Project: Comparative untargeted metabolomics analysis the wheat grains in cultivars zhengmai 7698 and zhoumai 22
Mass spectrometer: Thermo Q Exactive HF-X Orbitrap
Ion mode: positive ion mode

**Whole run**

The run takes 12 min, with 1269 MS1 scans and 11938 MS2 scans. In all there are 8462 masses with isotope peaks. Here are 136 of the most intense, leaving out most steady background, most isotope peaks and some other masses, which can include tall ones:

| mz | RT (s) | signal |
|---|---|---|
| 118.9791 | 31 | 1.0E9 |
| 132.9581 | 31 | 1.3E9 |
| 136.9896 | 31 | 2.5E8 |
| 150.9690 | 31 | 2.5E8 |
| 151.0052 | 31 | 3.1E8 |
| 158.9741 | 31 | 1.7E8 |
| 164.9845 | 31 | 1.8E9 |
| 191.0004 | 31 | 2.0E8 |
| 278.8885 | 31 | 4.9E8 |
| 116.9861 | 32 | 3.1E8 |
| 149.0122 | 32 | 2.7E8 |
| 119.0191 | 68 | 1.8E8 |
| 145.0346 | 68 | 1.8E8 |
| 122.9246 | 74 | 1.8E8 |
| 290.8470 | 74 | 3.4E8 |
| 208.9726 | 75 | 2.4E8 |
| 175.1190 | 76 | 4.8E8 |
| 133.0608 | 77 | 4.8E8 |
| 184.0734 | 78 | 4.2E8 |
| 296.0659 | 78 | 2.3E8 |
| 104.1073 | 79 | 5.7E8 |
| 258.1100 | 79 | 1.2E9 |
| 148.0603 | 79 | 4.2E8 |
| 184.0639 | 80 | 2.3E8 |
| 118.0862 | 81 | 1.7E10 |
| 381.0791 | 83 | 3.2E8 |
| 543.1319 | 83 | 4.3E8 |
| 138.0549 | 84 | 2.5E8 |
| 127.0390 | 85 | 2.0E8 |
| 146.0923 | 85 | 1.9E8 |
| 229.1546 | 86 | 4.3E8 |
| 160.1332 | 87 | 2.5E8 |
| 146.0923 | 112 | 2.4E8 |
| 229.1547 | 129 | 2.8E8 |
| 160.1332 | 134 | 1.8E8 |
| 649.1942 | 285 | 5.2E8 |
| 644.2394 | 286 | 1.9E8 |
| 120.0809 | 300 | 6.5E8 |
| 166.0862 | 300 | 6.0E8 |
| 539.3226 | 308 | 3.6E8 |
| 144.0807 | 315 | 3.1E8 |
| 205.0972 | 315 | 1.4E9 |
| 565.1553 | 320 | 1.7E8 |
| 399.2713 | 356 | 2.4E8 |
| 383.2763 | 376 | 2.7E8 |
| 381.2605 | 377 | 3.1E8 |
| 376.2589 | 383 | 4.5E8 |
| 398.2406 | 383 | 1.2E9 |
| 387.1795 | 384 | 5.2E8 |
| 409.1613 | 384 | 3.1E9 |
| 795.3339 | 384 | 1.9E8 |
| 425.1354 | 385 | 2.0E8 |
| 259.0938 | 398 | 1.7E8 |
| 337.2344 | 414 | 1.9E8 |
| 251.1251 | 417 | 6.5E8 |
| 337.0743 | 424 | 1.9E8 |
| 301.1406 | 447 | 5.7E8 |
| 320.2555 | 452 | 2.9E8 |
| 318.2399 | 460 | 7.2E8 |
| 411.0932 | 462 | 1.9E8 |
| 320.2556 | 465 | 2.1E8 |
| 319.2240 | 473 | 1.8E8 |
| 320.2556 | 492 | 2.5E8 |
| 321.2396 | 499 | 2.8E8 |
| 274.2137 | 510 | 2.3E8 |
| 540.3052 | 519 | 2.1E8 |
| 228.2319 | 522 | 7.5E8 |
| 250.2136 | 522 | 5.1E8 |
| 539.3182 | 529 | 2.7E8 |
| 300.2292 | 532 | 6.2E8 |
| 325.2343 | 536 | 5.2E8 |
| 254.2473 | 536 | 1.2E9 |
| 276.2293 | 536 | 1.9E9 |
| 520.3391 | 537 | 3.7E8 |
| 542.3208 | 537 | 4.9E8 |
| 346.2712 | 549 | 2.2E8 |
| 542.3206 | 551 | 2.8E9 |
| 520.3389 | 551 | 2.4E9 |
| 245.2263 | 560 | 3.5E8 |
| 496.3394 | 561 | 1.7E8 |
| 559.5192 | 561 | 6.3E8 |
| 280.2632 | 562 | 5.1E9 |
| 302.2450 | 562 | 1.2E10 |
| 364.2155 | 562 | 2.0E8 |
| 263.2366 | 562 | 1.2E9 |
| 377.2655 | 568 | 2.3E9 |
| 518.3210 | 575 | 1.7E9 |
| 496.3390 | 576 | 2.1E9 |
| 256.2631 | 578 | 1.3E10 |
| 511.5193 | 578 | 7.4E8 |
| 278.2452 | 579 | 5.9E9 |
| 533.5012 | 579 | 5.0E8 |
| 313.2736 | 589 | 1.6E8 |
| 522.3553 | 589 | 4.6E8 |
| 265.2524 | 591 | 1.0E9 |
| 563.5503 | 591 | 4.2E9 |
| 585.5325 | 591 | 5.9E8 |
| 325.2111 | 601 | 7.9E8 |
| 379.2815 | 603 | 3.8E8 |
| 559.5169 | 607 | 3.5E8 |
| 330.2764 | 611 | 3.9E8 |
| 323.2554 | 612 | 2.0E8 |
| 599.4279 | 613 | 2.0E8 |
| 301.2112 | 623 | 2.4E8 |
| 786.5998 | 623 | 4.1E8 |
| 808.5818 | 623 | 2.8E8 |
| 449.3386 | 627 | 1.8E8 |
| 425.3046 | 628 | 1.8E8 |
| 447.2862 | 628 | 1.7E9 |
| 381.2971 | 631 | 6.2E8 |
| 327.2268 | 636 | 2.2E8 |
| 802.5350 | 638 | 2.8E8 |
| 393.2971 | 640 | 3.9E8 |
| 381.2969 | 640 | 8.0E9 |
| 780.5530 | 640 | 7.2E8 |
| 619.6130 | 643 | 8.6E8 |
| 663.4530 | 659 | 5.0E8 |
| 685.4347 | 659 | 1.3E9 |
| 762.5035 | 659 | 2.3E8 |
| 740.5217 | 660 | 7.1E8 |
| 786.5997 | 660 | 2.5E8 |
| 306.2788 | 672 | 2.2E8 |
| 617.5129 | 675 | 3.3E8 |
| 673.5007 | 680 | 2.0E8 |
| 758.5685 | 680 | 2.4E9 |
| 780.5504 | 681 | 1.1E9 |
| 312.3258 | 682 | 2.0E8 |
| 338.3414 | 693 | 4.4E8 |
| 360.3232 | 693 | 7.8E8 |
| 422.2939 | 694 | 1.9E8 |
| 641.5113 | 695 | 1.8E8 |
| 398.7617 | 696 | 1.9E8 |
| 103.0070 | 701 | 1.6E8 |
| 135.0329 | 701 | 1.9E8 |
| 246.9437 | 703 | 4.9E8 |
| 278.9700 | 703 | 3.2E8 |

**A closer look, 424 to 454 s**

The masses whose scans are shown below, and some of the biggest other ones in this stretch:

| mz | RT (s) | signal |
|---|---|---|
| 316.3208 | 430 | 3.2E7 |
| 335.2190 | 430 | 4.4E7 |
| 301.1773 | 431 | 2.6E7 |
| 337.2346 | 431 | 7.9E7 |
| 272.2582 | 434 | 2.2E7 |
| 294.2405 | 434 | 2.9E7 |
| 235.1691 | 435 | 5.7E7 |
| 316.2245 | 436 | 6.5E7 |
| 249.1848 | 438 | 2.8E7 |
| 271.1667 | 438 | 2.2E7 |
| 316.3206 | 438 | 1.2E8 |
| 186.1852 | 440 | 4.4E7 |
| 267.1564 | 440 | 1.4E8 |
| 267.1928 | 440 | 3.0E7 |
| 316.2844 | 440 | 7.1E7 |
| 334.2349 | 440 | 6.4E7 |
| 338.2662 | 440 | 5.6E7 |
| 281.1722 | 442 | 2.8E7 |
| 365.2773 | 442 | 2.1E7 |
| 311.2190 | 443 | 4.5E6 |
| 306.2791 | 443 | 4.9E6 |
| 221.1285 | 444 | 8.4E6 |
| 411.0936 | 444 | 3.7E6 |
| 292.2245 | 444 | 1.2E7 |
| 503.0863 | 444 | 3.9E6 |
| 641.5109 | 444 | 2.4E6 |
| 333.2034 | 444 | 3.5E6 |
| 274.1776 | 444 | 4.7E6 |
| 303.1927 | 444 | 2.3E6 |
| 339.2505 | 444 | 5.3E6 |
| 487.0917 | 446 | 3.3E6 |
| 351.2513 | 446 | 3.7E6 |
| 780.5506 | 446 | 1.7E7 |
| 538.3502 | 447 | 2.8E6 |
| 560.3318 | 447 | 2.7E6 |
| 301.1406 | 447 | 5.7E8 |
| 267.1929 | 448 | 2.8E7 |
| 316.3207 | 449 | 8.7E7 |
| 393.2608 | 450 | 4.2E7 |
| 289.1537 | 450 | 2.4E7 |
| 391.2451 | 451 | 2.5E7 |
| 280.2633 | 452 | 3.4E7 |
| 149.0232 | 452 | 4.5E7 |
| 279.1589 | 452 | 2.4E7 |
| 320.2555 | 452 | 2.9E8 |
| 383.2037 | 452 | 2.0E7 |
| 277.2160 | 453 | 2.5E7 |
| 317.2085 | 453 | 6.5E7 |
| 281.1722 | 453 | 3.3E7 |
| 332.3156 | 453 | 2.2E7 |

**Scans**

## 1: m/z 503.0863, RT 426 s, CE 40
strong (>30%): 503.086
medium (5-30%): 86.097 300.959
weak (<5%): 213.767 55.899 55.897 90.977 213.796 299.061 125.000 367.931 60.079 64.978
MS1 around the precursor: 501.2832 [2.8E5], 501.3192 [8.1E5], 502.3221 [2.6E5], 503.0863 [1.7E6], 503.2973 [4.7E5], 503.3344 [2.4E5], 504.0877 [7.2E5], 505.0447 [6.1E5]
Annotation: Reads as inorganic or metal-containing ion. Confidence 0.80.

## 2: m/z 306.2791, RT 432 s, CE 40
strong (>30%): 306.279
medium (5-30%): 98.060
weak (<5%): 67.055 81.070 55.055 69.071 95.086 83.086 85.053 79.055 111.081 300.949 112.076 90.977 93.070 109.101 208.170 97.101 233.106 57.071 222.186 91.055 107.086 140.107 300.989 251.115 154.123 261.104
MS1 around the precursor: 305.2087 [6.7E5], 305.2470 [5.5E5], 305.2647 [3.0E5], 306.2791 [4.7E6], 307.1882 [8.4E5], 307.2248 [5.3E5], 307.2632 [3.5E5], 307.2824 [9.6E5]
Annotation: C20H36NO+; most likely C20H35NO as [M+H]+. No structure assigned. Confidence 0.73.
Fragment ions:
306.279 = C20H36NO+ (precursor)
222.186 = C14H24NO+ (loss of C6H12)
208.170 = C13H22NO+ (loss of C7H14)
154.123 = C9H16NO+
140.107 = C8H14NO+
112.076 = C6H10NO+
111.081 = C7H11O+
109.101 = C8H13+
107.086 = C8H11+
98.060 = C5H8NO+
97.101 = C7H13+
95.086 = C7H11+
93.070 = C7H9+
91.055 = C7H7+
83.086 = C6H11+
81.070 = C6H9+
79.055 = C6H7+
69.071 = C5H9+
67.055 = C5H7+
57.071 = C4H9+
55.055 = C4H7+

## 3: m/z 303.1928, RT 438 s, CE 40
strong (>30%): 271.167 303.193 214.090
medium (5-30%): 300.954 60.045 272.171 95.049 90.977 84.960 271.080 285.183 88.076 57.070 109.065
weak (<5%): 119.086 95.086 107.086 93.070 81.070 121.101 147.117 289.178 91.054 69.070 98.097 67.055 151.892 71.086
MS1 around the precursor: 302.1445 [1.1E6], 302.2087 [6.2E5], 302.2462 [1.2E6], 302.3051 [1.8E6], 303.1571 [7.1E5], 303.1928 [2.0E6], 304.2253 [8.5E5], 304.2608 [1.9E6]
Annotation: Mass differences fit CH4O to 271.167. Small ions: 88.076 C4H10NO+, 60.045 C2H6NO+, 57.070 C4H9+.

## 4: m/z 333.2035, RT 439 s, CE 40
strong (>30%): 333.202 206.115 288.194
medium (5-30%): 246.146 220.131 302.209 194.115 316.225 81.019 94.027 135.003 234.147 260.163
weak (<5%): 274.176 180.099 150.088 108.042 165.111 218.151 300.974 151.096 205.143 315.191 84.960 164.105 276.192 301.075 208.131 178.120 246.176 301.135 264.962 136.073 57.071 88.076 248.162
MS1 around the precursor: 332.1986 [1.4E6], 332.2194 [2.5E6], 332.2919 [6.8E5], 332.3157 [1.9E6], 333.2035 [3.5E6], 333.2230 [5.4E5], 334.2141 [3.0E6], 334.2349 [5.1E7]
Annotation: Small ions: 88.076 C4H10NO+, 57.071 C4H9+.

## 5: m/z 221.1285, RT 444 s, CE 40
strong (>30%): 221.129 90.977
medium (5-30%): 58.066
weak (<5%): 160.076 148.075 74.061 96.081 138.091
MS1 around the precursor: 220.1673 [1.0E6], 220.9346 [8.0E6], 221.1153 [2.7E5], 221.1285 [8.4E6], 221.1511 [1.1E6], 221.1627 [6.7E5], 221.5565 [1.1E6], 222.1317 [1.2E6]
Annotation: Composition C12H17N2O2+; not identified further. The spectrum may be mixed.

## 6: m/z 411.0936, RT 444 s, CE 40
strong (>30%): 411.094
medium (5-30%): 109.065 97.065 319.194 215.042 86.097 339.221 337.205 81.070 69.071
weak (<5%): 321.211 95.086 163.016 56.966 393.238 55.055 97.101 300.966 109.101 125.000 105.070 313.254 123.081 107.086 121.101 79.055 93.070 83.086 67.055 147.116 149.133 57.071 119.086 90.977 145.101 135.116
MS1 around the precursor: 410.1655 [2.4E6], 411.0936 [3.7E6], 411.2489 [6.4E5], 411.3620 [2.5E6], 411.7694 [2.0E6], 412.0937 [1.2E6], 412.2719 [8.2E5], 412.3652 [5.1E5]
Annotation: Small ions: 149.133 C11H17+, 145.101 C11H13+, 121.101 C9H13+, 119.086 C9H11+, 109.101 C8H13+, 107.086 C8H11+, 105.070 C8H9+, 97.101 C7H13+, 97.065 C6H9O+, 95.086 C7H11+, 93.070 C7H9+, 86.097 C5H12N+, 83.086 C6H11+, 81.070 C6H9+, 79.055 C6H7+, 69.071 C5H9+, 67.055 C5H7+, 57.071 C4H9+, 55.055 C4H7+. The spectrum may be mixed.

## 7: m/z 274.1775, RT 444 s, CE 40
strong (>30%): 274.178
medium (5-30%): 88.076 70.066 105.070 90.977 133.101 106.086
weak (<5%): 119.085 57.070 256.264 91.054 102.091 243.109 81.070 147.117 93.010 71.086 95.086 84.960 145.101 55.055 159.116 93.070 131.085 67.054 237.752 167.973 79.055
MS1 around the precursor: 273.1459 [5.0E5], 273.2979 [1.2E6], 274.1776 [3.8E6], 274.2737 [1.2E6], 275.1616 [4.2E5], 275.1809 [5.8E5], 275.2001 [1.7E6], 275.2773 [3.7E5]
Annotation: Tentative composition C15H25NNaO2+. Confidence 0.63.
Fragment ions:
274.178 = C15H25NNaO2+ (precursor)
147.117 = C11H15+
145.101 = C11H13+
133.101 = C10H13+
131.085 = C10H11+
119.085 = C9H11+
106.086 = C4H12NO2+
105.070 = C8H9+
102.091 = C5H12NO+
95.086 = C7H11+
93.070 = C7H9+
91.054 = C7H7+
88.076 = C4H10NO+
81.070 = C6H9+
79.055 = C6H7+
71.086 = C5H11+
70.066 = C4H8N+
67.054 = C5H7+
57.070 = C4H9+
55.055 = C4H7+

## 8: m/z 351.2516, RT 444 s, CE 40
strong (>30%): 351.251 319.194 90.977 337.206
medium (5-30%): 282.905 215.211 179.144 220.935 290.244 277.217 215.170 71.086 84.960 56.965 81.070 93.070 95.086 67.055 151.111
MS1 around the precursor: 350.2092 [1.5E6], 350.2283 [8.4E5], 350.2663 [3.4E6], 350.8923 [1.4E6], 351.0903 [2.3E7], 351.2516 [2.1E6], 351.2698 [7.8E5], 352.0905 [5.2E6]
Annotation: Small ions: 95.086 C7H11+, 93.070 C7H9+, 81.070 C6H9+, 71.086 C5H11+, 67.055 C5H7+. The spectrum may be mixed.

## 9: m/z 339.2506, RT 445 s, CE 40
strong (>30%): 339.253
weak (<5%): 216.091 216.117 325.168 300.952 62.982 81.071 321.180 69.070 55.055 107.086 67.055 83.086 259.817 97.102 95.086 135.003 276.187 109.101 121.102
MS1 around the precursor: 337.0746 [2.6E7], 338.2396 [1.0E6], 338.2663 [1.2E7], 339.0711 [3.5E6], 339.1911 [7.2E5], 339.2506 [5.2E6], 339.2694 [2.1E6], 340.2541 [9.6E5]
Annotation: Small ions: 121.102 C9H13+, 109.101 C8H13+, 107.086 C8H11+, 97.102 C7H13+, 95.086 C7H11+, 83.086 C6H11+, 81.071 C6H9+, 69.070 C5H9+, 67.055 C5H7+, 55.055 C4H7+. The spectrum may be mixed.

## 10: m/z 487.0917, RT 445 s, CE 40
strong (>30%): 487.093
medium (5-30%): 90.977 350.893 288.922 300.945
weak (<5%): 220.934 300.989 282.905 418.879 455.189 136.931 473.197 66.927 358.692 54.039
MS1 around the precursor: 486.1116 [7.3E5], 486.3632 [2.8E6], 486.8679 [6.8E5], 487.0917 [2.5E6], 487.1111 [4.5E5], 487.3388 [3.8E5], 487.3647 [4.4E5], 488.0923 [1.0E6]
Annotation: Reads as inorganic or metal-containing ion. Confidence 0.80. The spectrum may be mixed.

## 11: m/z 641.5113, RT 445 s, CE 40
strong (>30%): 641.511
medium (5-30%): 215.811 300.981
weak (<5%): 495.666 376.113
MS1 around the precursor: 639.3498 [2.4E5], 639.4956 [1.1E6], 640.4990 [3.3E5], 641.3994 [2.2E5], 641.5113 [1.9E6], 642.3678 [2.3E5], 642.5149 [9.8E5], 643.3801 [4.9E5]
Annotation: Reads as inorganic or metal-containing ion. Confidence 0.65.

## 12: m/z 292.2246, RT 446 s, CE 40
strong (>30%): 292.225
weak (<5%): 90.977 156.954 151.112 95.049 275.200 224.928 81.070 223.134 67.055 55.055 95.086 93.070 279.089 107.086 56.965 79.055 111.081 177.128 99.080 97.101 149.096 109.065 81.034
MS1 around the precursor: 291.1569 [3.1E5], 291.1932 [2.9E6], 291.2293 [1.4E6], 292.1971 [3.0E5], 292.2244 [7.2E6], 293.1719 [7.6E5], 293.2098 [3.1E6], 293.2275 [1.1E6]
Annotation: Mass differences fit NH3 to 275.200. Small ions: 97.101 C7H13+, 95.086 C7H11+, 81.070 C6H9+, 81.034 C5H5O+, 79.055 C6H7+, 67.055 C5H7+, 55.055 C4H7+.

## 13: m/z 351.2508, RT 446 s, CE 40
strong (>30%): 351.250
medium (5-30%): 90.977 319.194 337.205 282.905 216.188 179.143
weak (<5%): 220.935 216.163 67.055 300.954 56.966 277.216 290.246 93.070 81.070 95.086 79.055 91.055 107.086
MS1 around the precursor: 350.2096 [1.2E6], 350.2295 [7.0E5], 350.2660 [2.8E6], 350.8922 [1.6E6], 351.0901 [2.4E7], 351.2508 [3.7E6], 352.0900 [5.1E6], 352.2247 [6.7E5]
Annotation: Small ions: 107.086 C8H11+, 95.086 C7H11+, 93.070 C7H9+, 91.055 C7H7+, 81.070 C6H9+, 79.055 C6H7+, 67.055 C5H7+. The spectrum may be mixed.

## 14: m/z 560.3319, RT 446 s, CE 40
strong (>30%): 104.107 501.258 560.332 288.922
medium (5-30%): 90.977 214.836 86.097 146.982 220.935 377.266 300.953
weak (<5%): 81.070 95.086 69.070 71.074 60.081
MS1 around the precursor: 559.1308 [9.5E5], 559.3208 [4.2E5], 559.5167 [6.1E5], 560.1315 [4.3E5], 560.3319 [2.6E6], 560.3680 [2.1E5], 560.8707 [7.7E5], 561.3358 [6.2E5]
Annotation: A weak lead: LPC 18:1;O, C26H52NO8P, [M+Na]+. Confidence 0.61.
Fragment ions:
560.332 = C26H52NNaO8P+ (precursor)
501.258 = C23H43NaO8P+ (loss of C3H9N)
377.266 = C21H38NaO4+
146.982 = C2H5NaO4P+
104.107 = C5H14NO+
95.086 = C7H11+
86.097 = C5H12N+
81.070 = C6H9+

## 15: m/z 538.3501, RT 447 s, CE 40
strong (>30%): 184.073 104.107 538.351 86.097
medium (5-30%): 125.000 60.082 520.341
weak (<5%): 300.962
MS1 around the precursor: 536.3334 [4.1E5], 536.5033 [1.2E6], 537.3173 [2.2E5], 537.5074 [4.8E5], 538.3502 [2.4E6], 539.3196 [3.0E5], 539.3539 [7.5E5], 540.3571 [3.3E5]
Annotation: Appears at about the same time as scan 14, and together they fit one molecule, C26H52NO8P, as [M+Na]+ there and [M+H]+ here. Probably LPC 18:1;O, C26H52NO8P, as [M+H]+. Confidence 0.90.
Fragment ions:
538.351 = C26H53NO8P+ (precursor)
520.341 = C26H51NO7P+ (loss of H2O)
184.073 = C5H15NO4P+
125.000 = C2H6O4P+
104.107 = C5H14NO+
86.097 = C5H12N+
60.082 = C3H10N+

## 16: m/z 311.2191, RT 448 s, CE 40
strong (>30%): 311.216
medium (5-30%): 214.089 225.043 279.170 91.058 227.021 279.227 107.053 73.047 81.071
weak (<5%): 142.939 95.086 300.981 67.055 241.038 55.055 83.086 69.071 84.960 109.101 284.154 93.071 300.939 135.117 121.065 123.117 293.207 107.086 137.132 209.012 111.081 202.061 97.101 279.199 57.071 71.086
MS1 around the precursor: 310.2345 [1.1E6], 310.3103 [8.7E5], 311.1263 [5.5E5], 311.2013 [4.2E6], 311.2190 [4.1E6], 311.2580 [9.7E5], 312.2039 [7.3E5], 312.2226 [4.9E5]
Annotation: Small ions: 109.101 C8H13+, 107.086 C8H11+, 97.101 C7H13+, 95.086 C7H11+, 93.071 C7H9+, 83.086 C6H11+, 81.071 C6H9+, 71.086 C5H11+, 69.071 C5H9+, 67.055 C5H7+, 57.071 C4H9+, 55.055 C4H7+. The spectrum may be mixed.

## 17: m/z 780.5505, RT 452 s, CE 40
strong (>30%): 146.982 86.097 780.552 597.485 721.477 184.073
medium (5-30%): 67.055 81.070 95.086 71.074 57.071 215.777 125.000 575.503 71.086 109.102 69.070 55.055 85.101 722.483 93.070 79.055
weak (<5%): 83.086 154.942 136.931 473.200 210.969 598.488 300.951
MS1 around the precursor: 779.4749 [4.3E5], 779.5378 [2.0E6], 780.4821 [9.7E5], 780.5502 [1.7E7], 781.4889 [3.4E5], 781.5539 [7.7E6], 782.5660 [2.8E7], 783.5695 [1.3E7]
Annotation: Composition C42H80NNaO8P+; not identified further. Confidence 0.96. Class: Glycerophospholipids.
Fragment ions:
780.552 = C42H80NNaO8P+ (precursor)
721.477 = C39H71NaO8P+ (loss of C3H9N)
146.982 = C2H5NaO4P+
109.102 = C8H13+
95.086 = C7H11+
93.070 = C7H9+
86.097 = C5H12N+
85.101 = C6H13+
83.086 = C6H11+
81.070 = C6H9+
79.055 = C6H7+
71.086 = C5H11+
69.070 = C5H9+
67.055 = C5H7+
57.071 = C4H9+
55.055 = C4H7+

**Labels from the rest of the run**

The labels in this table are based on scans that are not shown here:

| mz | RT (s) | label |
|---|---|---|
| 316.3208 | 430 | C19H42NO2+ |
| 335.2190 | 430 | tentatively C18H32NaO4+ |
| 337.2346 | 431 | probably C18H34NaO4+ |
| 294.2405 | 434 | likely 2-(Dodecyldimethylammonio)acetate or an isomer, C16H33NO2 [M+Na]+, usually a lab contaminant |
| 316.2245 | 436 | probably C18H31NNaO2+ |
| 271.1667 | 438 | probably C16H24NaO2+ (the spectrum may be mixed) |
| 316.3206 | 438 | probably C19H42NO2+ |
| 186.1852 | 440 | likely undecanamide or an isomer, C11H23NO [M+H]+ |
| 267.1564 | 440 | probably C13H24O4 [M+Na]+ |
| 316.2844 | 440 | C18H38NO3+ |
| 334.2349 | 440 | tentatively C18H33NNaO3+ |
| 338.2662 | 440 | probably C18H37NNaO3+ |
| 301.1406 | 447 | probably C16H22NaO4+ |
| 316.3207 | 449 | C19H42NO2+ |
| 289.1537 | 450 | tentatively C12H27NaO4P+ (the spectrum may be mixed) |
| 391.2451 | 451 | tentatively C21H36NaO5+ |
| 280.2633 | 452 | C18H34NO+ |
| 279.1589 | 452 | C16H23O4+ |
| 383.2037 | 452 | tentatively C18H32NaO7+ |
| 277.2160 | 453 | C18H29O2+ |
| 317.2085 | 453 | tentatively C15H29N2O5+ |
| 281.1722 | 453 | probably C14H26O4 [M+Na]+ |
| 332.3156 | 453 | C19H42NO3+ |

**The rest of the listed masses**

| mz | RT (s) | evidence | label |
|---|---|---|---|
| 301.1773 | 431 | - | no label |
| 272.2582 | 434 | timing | probably [M+H]+ of the molecule that gives 294.2405 (likely 2-(Dodecyldimethylammonio)acetate or an isomer), usually a lab contaminant |
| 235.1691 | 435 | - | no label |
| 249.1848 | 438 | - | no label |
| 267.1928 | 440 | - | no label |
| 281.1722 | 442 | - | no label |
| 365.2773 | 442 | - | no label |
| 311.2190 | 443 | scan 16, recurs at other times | no label (perhaps background, or a peak's tail) |
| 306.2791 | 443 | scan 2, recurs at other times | probably C20H35NO [M+H]+ (perhaps background, or a peak's tail) |
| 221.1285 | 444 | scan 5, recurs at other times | probably C12H17N2O2+ (the spectrum may be mixed) (perhaps background, or a peak's tail) |
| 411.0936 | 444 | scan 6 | no label |
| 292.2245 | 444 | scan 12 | no label |
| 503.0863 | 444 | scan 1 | probably an inorganic or metal-containing ion |
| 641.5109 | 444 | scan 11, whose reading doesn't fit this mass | no label |
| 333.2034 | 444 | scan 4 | no label |
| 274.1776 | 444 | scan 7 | tentatively C15H25NNaO2+ |
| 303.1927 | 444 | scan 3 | no label |
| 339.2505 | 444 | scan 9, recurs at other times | no label (perhaps background, or a peak's tail) |
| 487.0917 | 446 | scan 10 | probably an inorganic or metal-containing ion |
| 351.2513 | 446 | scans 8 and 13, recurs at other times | no label (perhaps background, or a peak's tail) |
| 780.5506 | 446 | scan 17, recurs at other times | C42H80NNaO8P+ (perhaps background, or a peak's tail) |
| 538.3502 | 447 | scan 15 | likely LPC 18:1;O, C26H52NO8P [M+H]+ |
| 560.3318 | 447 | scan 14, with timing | probably [M+Na]+ of the molecule that gives 538.3502 (likely LPC 18:1;O) |
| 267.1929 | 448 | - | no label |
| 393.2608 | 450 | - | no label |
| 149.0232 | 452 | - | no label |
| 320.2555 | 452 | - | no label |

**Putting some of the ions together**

- At 434 s, 2 masses probably come from one molecule, likely 2-(Dodecyldimethylammonio)acetate or an isomer (C16H33NO2), usually a lab contaminant: 294.2405 [M+Na]+ and 272.2582 [M+H]+.
- At 447 s, 2 masses probably come from one molecule, likely LPC 18:1;O (C26H52NO8P): 538.3502 [M+H]+ and 560.3318 [M+Na]+.